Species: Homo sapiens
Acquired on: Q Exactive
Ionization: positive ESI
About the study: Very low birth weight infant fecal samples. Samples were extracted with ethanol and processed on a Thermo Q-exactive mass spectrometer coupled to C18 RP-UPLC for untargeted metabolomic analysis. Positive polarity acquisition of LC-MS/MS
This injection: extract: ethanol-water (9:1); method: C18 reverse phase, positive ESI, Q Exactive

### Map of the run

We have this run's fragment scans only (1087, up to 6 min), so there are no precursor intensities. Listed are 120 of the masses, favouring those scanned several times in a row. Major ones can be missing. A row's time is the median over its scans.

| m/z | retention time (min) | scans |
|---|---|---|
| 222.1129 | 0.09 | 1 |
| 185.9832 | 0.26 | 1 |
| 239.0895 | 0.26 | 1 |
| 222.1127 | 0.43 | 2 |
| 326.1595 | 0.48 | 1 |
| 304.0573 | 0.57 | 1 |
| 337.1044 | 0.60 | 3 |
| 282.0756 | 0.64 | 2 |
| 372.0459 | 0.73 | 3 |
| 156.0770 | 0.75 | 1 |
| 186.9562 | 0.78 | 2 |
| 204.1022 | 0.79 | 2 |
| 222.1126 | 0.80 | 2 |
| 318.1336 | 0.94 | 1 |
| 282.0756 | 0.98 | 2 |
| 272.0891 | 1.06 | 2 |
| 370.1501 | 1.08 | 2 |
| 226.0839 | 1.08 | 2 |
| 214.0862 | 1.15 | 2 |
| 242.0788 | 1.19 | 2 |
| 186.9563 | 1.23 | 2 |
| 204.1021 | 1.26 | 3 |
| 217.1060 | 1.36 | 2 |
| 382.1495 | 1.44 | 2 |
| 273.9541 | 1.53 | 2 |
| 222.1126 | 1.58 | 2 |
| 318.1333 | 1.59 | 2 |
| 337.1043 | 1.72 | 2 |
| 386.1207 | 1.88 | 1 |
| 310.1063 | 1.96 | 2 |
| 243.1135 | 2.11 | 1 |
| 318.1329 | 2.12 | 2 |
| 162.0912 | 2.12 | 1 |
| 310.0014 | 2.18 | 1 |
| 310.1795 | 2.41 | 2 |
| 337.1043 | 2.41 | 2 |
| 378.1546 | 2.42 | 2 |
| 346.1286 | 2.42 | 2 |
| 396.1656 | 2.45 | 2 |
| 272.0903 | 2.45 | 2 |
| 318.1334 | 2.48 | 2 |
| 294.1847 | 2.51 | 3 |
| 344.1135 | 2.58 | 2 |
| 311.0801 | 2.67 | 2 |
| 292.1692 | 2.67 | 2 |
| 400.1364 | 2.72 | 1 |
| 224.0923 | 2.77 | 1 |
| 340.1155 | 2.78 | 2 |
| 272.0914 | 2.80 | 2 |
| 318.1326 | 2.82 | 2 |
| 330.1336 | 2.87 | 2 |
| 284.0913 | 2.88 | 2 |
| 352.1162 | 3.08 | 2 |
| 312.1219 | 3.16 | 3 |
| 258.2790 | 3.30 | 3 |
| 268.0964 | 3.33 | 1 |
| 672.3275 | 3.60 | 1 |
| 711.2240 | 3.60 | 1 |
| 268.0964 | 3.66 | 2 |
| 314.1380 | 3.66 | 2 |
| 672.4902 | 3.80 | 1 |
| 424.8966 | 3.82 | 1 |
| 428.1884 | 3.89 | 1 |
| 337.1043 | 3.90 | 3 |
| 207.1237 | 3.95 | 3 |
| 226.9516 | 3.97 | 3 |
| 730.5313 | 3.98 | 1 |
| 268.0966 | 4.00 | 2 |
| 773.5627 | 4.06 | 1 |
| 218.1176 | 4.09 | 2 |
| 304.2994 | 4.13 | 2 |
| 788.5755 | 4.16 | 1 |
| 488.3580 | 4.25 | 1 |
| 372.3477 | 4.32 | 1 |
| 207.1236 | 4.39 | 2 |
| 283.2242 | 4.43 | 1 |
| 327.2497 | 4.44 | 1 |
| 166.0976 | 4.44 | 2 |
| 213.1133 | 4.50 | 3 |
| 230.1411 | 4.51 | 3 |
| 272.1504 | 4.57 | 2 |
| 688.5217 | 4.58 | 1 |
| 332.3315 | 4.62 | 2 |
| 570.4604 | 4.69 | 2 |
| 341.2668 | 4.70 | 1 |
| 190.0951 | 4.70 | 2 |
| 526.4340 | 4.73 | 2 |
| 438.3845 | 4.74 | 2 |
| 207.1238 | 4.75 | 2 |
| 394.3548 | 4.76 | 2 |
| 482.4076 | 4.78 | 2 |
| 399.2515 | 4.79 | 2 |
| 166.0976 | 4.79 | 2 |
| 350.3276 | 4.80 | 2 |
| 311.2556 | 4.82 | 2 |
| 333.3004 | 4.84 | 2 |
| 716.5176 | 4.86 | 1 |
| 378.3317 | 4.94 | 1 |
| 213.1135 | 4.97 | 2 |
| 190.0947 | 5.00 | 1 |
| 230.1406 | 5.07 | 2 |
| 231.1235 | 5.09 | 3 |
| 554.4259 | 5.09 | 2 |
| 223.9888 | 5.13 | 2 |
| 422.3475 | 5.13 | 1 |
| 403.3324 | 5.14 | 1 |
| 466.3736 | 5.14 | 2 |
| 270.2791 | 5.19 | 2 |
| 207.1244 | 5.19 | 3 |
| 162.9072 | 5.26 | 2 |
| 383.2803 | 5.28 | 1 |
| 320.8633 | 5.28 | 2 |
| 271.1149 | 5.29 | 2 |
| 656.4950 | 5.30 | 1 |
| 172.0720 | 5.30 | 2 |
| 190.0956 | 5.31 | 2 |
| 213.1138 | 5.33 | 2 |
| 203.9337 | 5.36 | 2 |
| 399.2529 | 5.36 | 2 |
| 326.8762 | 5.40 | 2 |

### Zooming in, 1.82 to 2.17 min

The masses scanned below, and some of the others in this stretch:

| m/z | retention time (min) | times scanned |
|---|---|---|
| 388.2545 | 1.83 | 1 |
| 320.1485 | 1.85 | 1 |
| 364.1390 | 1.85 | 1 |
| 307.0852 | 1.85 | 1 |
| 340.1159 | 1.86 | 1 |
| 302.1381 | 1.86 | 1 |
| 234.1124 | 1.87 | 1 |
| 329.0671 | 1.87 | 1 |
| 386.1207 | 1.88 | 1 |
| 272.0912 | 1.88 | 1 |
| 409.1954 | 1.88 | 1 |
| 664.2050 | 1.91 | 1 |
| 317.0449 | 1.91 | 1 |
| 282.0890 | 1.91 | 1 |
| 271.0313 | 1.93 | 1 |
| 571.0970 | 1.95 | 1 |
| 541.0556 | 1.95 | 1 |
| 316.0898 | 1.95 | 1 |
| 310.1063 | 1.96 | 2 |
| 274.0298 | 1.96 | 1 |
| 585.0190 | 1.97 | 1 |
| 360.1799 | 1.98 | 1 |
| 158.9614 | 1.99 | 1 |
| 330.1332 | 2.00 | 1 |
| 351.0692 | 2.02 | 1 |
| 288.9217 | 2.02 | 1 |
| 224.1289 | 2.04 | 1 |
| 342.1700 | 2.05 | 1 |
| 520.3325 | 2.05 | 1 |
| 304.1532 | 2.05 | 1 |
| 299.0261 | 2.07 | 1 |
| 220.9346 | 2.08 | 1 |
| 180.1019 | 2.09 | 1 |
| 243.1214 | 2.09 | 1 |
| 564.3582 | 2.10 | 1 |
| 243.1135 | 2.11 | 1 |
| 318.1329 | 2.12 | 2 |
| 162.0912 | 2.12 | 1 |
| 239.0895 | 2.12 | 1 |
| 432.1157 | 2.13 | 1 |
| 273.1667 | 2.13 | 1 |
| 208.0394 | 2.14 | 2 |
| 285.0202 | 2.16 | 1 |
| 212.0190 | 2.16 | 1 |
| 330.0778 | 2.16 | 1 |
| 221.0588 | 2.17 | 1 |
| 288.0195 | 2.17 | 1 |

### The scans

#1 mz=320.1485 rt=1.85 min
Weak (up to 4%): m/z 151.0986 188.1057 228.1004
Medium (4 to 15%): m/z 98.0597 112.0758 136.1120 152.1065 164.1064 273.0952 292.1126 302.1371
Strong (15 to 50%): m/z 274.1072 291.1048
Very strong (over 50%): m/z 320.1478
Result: Losses from the precursor: H2O to 302.1371, C2H6O to 274.1072. Small ions: 136.1120 C9H14N+.

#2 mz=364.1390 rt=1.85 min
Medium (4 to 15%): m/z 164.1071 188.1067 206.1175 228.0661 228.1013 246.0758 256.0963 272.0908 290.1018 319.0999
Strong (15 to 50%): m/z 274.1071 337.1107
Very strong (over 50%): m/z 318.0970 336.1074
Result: Ion C18H22NO7+, likely [M+H]+ of C18H21NO7; structure open. A better scan would help confirm this. Estimated probability 0.83.
Peaks: 164.1071 = C10H14NO+ | 188.1067 = C12H14NO+ | 206.1175 = C12H16NO2+ | 228.0661 = C13H10NO3+ | 228.1013 = C14H14NO2+ | 246.0758 = C13H12NO4+ | 256.0963 = C15H14NO3+ | 272.0908 = C15H14NO4+ (loss of C3H8O3) | 274.1071 = C15H16NO4+ (loss of C3H6O3) | 290.1018 = C15H16NO5+ (loss of C3H6O2) | 318.0970 = C16H16NO6+ (loss of C2H6O) | 336.1074 = C16H18NO7+ (loss of C2H4)

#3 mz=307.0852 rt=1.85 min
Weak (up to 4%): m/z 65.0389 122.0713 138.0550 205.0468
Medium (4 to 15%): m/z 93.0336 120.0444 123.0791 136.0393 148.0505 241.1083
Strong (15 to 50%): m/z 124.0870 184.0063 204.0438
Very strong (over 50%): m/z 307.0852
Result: [M+H]+ of C13H14N4O3S, probably Cc1cc(C)nc(NS(=O)(=O)c2ccc(NC=O)cc2)n1. Estimated probability 0.73. Class: Benzene and substituted derivatives.
Possible structures for C13H14N4O3S [M+H]+ (probability): 73% Cc1cc(C)nc(NS(=O)(=O)c2ccc(NC=O)cc2)n1 | 27% none of these
Peaks: 65.0389 = C5H5+ | 93.0336 = C6H5O+ | 120.0444 = C7H6NO+ (*c1ccc(NC=O)cc1) | 122.0713 = C6H8N3+ (*Nc1nc(C)cc(C)n1) | 123.0791 = C6H9N3+• | 124.0870 = C6H10N3+ (*Nc1nc(C)cc(C)n1) | 136.0393 = C7H6NO2+ | 138.0550 = C7H8NO2+ | 148.0505 = C7H6N3O+ | 184.0063 = C7H6NO3S+ (*S(=O)(=O)c1ccc(NC=O)cc1) | 204.0438 = C6H10N3O3S+ | 241.1083 = C13H13N4O+ (loss of H2O2S) | 307.0852 = C13H15N4O3S+ precursor

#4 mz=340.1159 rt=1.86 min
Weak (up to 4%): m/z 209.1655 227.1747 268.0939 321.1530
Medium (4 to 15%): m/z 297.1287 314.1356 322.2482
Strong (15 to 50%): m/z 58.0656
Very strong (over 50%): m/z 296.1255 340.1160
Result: Formula candidates: C12H23NO8P+, score 0.26. Losses from the precursor: CO2 to 296.1255. Small ions: 58.0656 C3H8N+.

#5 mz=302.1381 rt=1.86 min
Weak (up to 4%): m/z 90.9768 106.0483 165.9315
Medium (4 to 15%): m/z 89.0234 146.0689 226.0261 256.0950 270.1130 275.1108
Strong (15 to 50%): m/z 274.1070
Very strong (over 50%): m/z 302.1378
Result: Tentative composition C17H20NO4+. Estimated probability 0.51.
Peaks: 89.0234 = C3H5O3+ | 270.1130 = C16H16NO3+ (loss of CH4O) | 274.1070 = C15H16NO4+ (loss of C2H4) | 302.1378 = C17H20NO4+ precursor

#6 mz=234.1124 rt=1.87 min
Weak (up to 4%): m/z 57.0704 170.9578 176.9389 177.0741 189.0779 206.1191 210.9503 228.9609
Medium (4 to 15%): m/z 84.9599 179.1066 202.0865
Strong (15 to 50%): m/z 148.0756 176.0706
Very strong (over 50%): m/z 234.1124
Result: Composition C13H16NO3+; not identified further. Estimated probability 1.00.
Peaks: 57.0704 = C4H9+ | 148.0756 = C9H10NO+ (loss of C4H6O2) | 176.0706 = C10H10NO2+ (loss of C3H6O) | 179.1066 = C11H15O2+ (loss of C2HNO) | 202.0865 = C12H12NO2+ (loss of CH4O) | 206.1191 = C12H16NO2+ (loss of CO) | 234.1124 = C13H16NO3+ precursor

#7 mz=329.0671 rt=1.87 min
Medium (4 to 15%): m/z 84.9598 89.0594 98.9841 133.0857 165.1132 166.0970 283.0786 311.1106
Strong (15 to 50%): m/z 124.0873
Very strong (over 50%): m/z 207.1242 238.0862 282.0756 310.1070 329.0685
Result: Appears at about the same time as scan 3, and the two masses fit one molecule, C13H14N4O3S, as [M+H]+ there and [M+Na]+ here. That would make the ion C13H14N4NaO3S+.

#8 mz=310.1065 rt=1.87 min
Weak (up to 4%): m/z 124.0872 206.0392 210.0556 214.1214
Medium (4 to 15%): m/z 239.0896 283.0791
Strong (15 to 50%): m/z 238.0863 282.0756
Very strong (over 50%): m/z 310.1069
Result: Tentative composition C18H16NO4+. Estimated probability 0.58.
Peaks: 210.0556 = C13H8NO2+ | 238.0863 = C15H12NO2+ (loss of C3H4O2) | 282.0756 = C16H12NO4+ (loss of C2H4) | 310.1069 = C18H16NO4+ precursor

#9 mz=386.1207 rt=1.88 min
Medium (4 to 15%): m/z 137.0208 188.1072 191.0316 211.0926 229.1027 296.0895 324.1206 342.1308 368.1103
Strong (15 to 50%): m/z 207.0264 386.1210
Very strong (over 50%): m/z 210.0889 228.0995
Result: Elutes with scan 2, and the two masses fit one molecule, C18H21NO7, as [M+H]+ there and [M+Na]+ here. So this ion is probably C18H21NNaO7+.
Peaks: 137.0208 = C5H6NaO3+ | 188.1072 = C12H14NO+ | 191.0316 = C8H8NaO4+ | 207.0264 = C8H8NaO5+ | 210.0889 = C12H13NNaO+ | 228.0995 = C12H15NNaO2+ | 296.0895 = C15H15NNaO4+ (loss of C3H6O3) | 324.1206 = C17H19NNaO4+ (loss of CH2O3) | 342.1308 = C17H21NNaO5+ (loss of CO2) | 368.1103 = C18H19NNaO6+ (loss of H2O) | 386.1210 = C18H21NNaO7+ precursor

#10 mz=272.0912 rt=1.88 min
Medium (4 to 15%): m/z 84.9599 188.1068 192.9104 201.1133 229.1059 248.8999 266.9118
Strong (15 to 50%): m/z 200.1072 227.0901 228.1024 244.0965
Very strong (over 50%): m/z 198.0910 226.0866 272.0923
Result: Composition C15H14NO4+; not identified further. Estimated probability 0.99.
Peaks: 188.1068 = C12H14NO+ (loss of C3O3) | 198.0910 = C13H12NO+ (loss of C2H2O3) | 200.1072 = C13H14NO+ (loss of C2O3) | 226.0866 = C14H12NO2+ (loss of CH2O2) | 228.1024 = C14H14NO2+ (loss of CO2) | 244.0965 = C14H14NO3+ (loss of CO) | 272.0923 = C15H14NO4+ precursor

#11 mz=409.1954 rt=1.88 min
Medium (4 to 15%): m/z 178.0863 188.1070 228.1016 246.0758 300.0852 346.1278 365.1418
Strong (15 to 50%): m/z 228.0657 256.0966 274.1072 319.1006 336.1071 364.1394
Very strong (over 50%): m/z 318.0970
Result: Losses from the precursor: C2H7N to 364.1394.

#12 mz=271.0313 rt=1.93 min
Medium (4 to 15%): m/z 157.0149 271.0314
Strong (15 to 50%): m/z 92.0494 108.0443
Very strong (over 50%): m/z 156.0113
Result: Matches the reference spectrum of sulfamethizole. Formula C9H10N4O2S2, ion [M+H]+, structure Cc1nnc(NS(=O)(=O)c2ccc(N)cc2)s1.
Peaks: 92.0494 = C6H6N+ (*c1ccc(N)cc1) | 108.0443 = C6H6NO+ | 156.0113 = C6H6NO2S+ (*S(=O)(=O)c1ccc(N)cc1) | 271.0314 = C9H11N4O2S2+ precursor

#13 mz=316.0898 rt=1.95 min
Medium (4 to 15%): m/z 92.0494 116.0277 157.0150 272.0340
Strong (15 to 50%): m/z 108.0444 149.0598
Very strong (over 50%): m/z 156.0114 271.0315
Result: Formula candidates: C13H13F3N3O3+, score 0.09. Losses from the precursor: C2H7N to 271.0315. Small ions: 92.0494 C6H6N+.

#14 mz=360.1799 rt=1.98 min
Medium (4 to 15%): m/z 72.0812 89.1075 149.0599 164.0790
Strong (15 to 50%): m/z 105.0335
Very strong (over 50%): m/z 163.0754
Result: [M+NH4]+ of C20H22O5; best candidate, uncertain: Di(propylene glycol) dibenzoate, CC(COCC(C)OC(=O)c1ccccc1)OC(=O)c1ccccc1. Estimated probability 0.61.
Possible structures for C20H22O5 [M+NH4]+ (probability): 61% Di(propylene glycol) dibenzoate, CC(COCC(C)OC(=O)c1ccccc1)OC(=O)c1ccccc1 | 14% 2-(2-benzoyloxypropoxy)propyl benzoate, CC(COC(=O)c1ccccc1)OCC(C)OC(=O)c1ccccc1 | 6% 2-(1-benzoyloxypropan-2-yloxy)propyl benzoate, CC(COC(=O)c1ccccc1)OC(C)COC(=O)c1ccccc1 | 4% 3-(3-benzoyloxypropoxy)propyl benzoate, O=C(OCCCOCCCOC(=O)c1ccccc1)c1ccccc1 | 15% none of these
Peaks: 105.0335 = C7H5O+ | 149.0599 = C9H9O2+ | 163.0754 = C10H11O2+

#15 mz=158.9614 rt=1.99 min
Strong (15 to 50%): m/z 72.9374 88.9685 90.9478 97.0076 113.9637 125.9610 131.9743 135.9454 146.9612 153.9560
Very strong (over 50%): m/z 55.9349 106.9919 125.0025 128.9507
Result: Reads as salt cluster ion. Estimated probability 0.80.

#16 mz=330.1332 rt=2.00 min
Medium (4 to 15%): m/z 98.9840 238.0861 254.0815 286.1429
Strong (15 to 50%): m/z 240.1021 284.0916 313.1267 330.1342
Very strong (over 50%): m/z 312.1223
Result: Composition C18H20NO5+; not identified further. Estimated probability 0.95.
Possible structures for C18H19NO5 [M+H]+ (probability): 5% Penicillidione A, CCC1=C(C)C(=O)C(C)(O)C(=O)C1=CNc1ccc(C(=O)O)cc1 | 5% CCOC(=O)c1ccc(NC=C2C(=O)C(C)(O)C(=O)C=C2C)cc1 | 90% none of these
Peaks: 238.0861 = C15H12NO2+ (loss of C3H8O3) | 240.1021 = C15H14NO2+ (loss of C3H6O3) | 254.0815 = C15H12NO3+ (loss of C3H8O2) | 284.0916 = C16H14NO4+ (loss of C2H6O) | 286.1429 = C17H20NO3+ (loss of CO2) | 312.1223 = C18H18NO4+ (loss of H2O) | 330.1342 = C18H20NO5+ precursor

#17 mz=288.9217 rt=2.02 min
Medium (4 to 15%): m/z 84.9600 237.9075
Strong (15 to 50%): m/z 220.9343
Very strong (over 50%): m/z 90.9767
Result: Reads as inorganic or metal-containing ion. Estimated probability 0.80.

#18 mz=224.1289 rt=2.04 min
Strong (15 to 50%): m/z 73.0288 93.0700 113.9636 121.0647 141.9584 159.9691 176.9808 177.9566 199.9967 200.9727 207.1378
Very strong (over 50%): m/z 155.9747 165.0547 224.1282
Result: Tentative composition C12H18NO3+. Much of the strong signal is not assigned to this ion.

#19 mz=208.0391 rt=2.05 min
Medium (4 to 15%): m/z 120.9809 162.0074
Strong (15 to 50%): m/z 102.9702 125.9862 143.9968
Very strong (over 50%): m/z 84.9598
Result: Probably not a sample metabolite as such: calcium adduct ion, CaC7H10N3O2+. Estimated probability 0.80.

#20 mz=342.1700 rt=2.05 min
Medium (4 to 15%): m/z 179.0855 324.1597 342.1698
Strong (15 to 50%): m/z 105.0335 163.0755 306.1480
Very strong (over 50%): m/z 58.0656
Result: Composition C20H24NO4+; not identified further. Estimated probability 1.00.
Peaks: 58.0656 = C3H8N+ | 105.0335 = C7H5O+ | 163.0755 = C10H11O2+ | 179.0855 = C14H11+ | 306.1480 = C20H20NO2+ (loss of 2 H2O) | 324.1597 = C20H22NO3+ (loss of H2O) | 342.1698 = C20H24NO4+ precursor

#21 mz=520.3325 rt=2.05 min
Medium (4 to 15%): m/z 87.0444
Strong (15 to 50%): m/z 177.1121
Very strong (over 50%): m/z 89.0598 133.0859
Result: [M+NH4]+ of C22H46O12; best candidate, uncertain: undecaethylene glycol, OCCOCCOCCOCCOCCOCCOCCOCCOCCOCCOCCO. Estimated probability 0.68.
Possible structures for C22H46O12 [M+NH4]+ (probability): 68% undecaethylene glycol, OCCOCCOCCOCCOCCOCCOCCOCCOCCOCCOCCO | 32% none of these
Peaks: 87.0444 = C4H7O2+ | 89.0598 = C4H9O2+ | 133.0859 = C6H13O3+ | 177.1121 = C8H17O4+

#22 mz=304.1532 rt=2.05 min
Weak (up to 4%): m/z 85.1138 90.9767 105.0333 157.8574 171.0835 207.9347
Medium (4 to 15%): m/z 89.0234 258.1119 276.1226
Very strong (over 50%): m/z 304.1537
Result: Ion C17H22NO4+, likely [M+H]+ of C17H21NO4; structure open. Estimated probability 0.81.
Peaks: 89.0234 = C3H5O3+ | 105.0333 = C7H5O+ | 258.1119 = C15H16NO3+ (loss of C2H6O) | 276.1226 = C15H18NO4+ (loss of C2H4) | 304.1537 = C17H22NO4+ precursor

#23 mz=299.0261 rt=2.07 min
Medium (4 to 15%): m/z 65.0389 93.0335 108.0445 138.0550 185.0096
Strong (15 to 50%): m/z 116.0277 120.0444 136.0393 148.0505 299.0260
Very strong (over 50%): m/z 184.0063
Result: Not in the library, but it fragments like sulfamethizole (Cc1nnc(NS(=O)(=O)c2ccc(N)cc2)s1) offset by +27.9949 = +CO. That gives C10H10N4O3S2 ([M+H]+). The formula is firmer than the structure.
Peaks: 65.0389 = C5H5+ | 93.0335 = C6H5O+ | 108.0445 = C6H6NO+ | 116.0277 = C3H6N3S+ | 120.0444 = C7H6NO+ | 136.0393 = C7H6NO2+ | 138.0550 = C7H8NO2+ | 148.0505 = C7H6N3O+ | 184.0063 = C7H6NO3S+ | 299.0260 = C10H11N4O3S2+ precursor

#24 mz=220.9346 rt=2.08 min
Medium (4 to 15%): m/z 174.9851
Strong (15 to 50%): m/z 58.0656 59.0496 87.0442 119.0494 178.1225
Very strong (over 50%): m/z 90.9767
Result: No annotation.

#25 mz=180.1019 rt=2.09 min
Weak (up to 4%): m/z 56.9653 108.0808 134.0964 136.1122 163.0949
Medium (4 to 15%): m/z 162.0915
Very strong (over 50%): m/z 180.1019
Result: Ion C10H14NO2+, likely [M+H]+ of C10H13NO2; structure open. Estimated probability 0.97.
Peaks: 108.0808 = C7H10N+ (loss of C3H4O2) | 134.0964 = C9H12N+ (loss of CH2O2) | 136.1122 = C9H14N+ (loss of CO2) | 162.0915 = C10H12NO+ (loss of H2O) | 180.1019 = C10H14NO2+ precursor

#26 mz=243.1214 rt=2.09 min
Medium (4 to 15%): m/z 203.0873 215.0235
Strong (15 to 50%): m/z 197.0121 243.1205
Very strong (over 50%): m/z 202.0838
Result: Formula candidates: C12H19O5+, score 0.09.

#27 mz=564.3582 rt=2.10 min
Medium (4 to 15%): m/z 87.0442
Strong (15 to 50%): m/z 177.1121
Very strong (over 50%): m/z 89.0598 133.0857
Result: [M+NH4]+ of C24H50O13; best candidate, uncertain: dodecaethylene glycol, OCCOCCOCCOCCOCCOCCOCCOCCOCCOCCOCCOCCO. Estimated probability 0.69.
Possible structures for C24H50O13 [M+NH4]+ (probability): 69% dodecaethylene glycol, OCCOCCOCCOCCOCCOCCOCCOCCOCCOCCOCCOCCO | 31% none of these
Peaks: 87.0442 = C4H7O2+ | 89.0598 = C4H9O2+ | 133.0857 = C6H13O3+ | 177.1121 = C8H17O4+

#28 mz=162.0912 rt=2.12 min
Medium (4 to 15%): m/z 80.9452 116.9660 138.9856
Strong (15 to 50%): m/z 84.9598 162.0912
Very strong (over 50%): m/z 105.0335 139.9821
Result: Composition C10H12NO+; not identified further. Estimated probability 0.93.
Peaks: 105.0335 = C7H5O+ (loss of C3H7N) | 162.0912 = C10H12NO+ precursor

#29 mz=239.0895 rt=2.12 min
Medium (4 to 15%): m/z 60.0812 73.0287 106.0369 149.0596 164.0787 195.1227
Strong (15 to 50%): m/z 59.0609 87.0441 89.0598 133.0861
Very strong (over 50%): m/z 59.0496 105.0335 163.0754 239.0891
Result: [M+Na]+ of C10H16O5; best candidate, uncertain: Lactone G (AA-DEG), O=C1CCCCC(=O)OCCOCCO1. This ion alone may not settle the call. Estimated probability 0.55.
Peaks: 59.0496 = C3H7O+ | 73.0287 = C3H5O2+ | 87.0441 = C4H7O2+ | 89.0598 = C4H9O2+ | 105.0335 = C7H5O+ | 133.0861 = C6H13O3+ | 149.0596 = C9H9O2+ | 163.0754 = C10H11O2+ | 239.0891 = C10H16NaO5+ precursor

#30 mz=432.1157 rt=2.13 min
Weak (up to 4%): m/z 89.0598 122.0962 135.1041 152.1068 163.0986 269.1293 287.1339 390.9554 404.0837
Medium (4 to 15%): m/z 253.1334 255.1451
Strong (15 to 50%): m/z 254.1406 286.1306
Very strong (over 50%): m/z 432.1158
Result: Losses from the precursor: C2H4 to 404.0837. Small ions: 122.0962 C8H12N+, 89.0598 C4H9O2+.

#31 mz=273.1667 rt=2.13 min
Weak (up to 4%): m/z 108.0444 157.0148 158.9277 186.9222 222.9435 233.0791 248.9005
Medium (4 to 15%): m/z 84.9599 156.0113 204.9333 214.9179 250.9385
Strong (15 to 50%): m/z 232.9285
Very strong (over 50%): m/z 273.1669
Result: Reads as inorganic or metal-containing ion. Estimated probability 0.80.

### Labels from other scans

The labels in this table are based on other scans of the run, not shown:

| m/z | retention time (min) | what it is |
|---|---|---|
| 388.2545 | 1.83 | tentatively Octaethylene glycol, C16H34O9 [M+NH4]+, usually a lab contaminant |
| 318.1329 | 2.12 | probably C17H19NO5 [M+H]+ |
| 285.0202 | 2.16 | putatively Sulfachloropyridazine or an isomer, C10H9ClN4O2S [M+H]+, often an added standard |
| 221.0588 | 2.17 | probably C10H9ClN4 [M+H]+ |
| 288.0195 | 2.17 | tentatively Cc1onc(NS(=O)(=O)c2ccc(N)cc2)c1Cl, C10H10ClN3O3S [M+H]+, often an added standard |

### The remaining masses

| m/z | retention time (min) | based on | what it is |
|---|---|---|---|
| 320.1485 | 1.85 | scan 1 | unlabelled |
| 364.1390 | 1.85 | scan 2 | probably C18H21NO7 [M+H]+ |
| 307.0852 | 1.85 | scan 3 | likely Cc1cc(C)nc(NS(=O)(=O)c2ccc(NC=O)cc2)n1, C13H14N4O3S [M+H]+ |
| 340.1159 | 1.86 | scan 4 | unlabelled |
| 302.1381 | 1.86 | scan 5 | tentatively C17H20NO4+ |
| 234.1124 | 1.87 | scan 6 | C13H16NO3+ |
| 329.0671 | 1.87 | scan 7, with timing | probably [M+Na]+ of the molecule that gives 307.0852 (likely Cc1cc(C)nc(NS(=O)(=O)c2ccc(NC=O)cc2)n1) |
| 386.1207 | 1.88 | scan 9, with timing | probably [M+Na]+ of the molecule that gives 364.1390 (C18H21NO7) |
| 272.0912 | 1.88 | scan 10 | C15H14NO4+ |
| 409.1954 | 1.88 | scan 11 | unlabelled |
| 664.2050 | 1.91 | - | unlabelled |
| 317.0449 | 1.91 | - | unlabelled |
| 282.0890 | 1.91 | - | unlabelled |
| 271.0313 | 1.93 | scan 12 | putatively sulfamethizole, C9H10N4O2S2 [M+H]+, often an added standard |
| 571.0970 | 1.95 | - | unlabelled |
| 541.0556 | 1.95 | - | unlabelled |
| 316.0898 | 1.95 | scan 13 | unlabelled |
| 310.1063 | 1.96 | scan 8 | tentatively C18H16NO4+ |
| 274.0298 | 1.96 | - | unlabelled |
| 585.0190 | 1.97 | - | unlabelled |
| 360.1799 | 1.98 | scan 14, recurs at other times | tentatively Di(propylene glycol) dibenzoate, C20H22O5 [M+NH4]+, usually a lab contaminant (perhaps background, or a peak's tail) |
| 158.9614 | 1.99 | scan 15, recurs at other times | probably a salt cluster ion (perhaps background, or a peak's tail) |
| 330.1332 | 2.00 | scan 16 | C18H20NO5+ |
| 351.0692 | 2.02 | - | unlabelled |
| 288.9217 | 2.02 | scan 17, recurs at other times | probably an inorganic or metal-containing ion (perhaps background, or a peak's tail) |
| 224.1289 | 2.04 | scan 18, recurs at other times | tentatively C12H18NO3+ (the spectrum may be mixed) (perhaps background, or a peak's tail) |
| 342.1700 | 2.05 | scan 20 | C20H24NO4+ |
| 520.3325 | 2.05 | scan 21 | tentatively undecaethylene glycol, C22H46O12 [M+NH4]+, usually a lab contaminant |
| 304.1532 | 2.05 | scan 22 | probably C17H21NO4 [M+H]+ |
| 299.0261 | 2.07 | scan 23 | probably C10H10N4O3S2 [M+H]+ |
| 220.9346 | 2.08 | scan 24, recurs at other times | unlabelled (perhaps background, or a peak's tail) |
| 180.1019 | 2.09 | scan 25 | probably C10H13NO2 [M+H]+ |
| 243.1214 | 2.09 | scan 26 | unlabelled |
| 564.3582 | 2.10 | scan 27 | tentatively dodecaethylene glycol, C24H50O13 [M+NH4]+, usually a lab contaminant |
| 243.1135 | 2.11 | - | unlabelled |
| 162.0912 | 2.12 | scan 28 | C10H12NO+ |
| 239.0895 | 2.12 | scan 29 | tentatively Lactone G (AA-DEG), C10H16O5 [M+Na]+, usually a lab contaminant |
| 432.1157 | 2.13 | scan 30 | unlabelled |
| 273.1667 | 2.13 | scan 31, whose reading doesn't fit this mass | unlabelled |
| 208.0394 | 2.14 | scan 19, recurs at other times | probably a calcium adduct ion (perhaps background, or a peak's tail) |
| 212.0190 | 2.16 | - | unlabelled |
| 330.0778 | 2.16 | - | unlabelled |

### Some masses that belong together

- At 1.85 min, 2 masses probably come from one molecule, C18H21NO7: 364.1390 [M+H]+ and 386.1207 [M+Na]+.
- At 1.85 min, 2 masses probably come from one molecule, likely Cc1cc(C)nc(NS(=O)(=O)c2ccc(NC=O)cc2)n1 (C13H14N4O3S): 307.0852 [M+H]+ and 329.0671 [M+Na]+.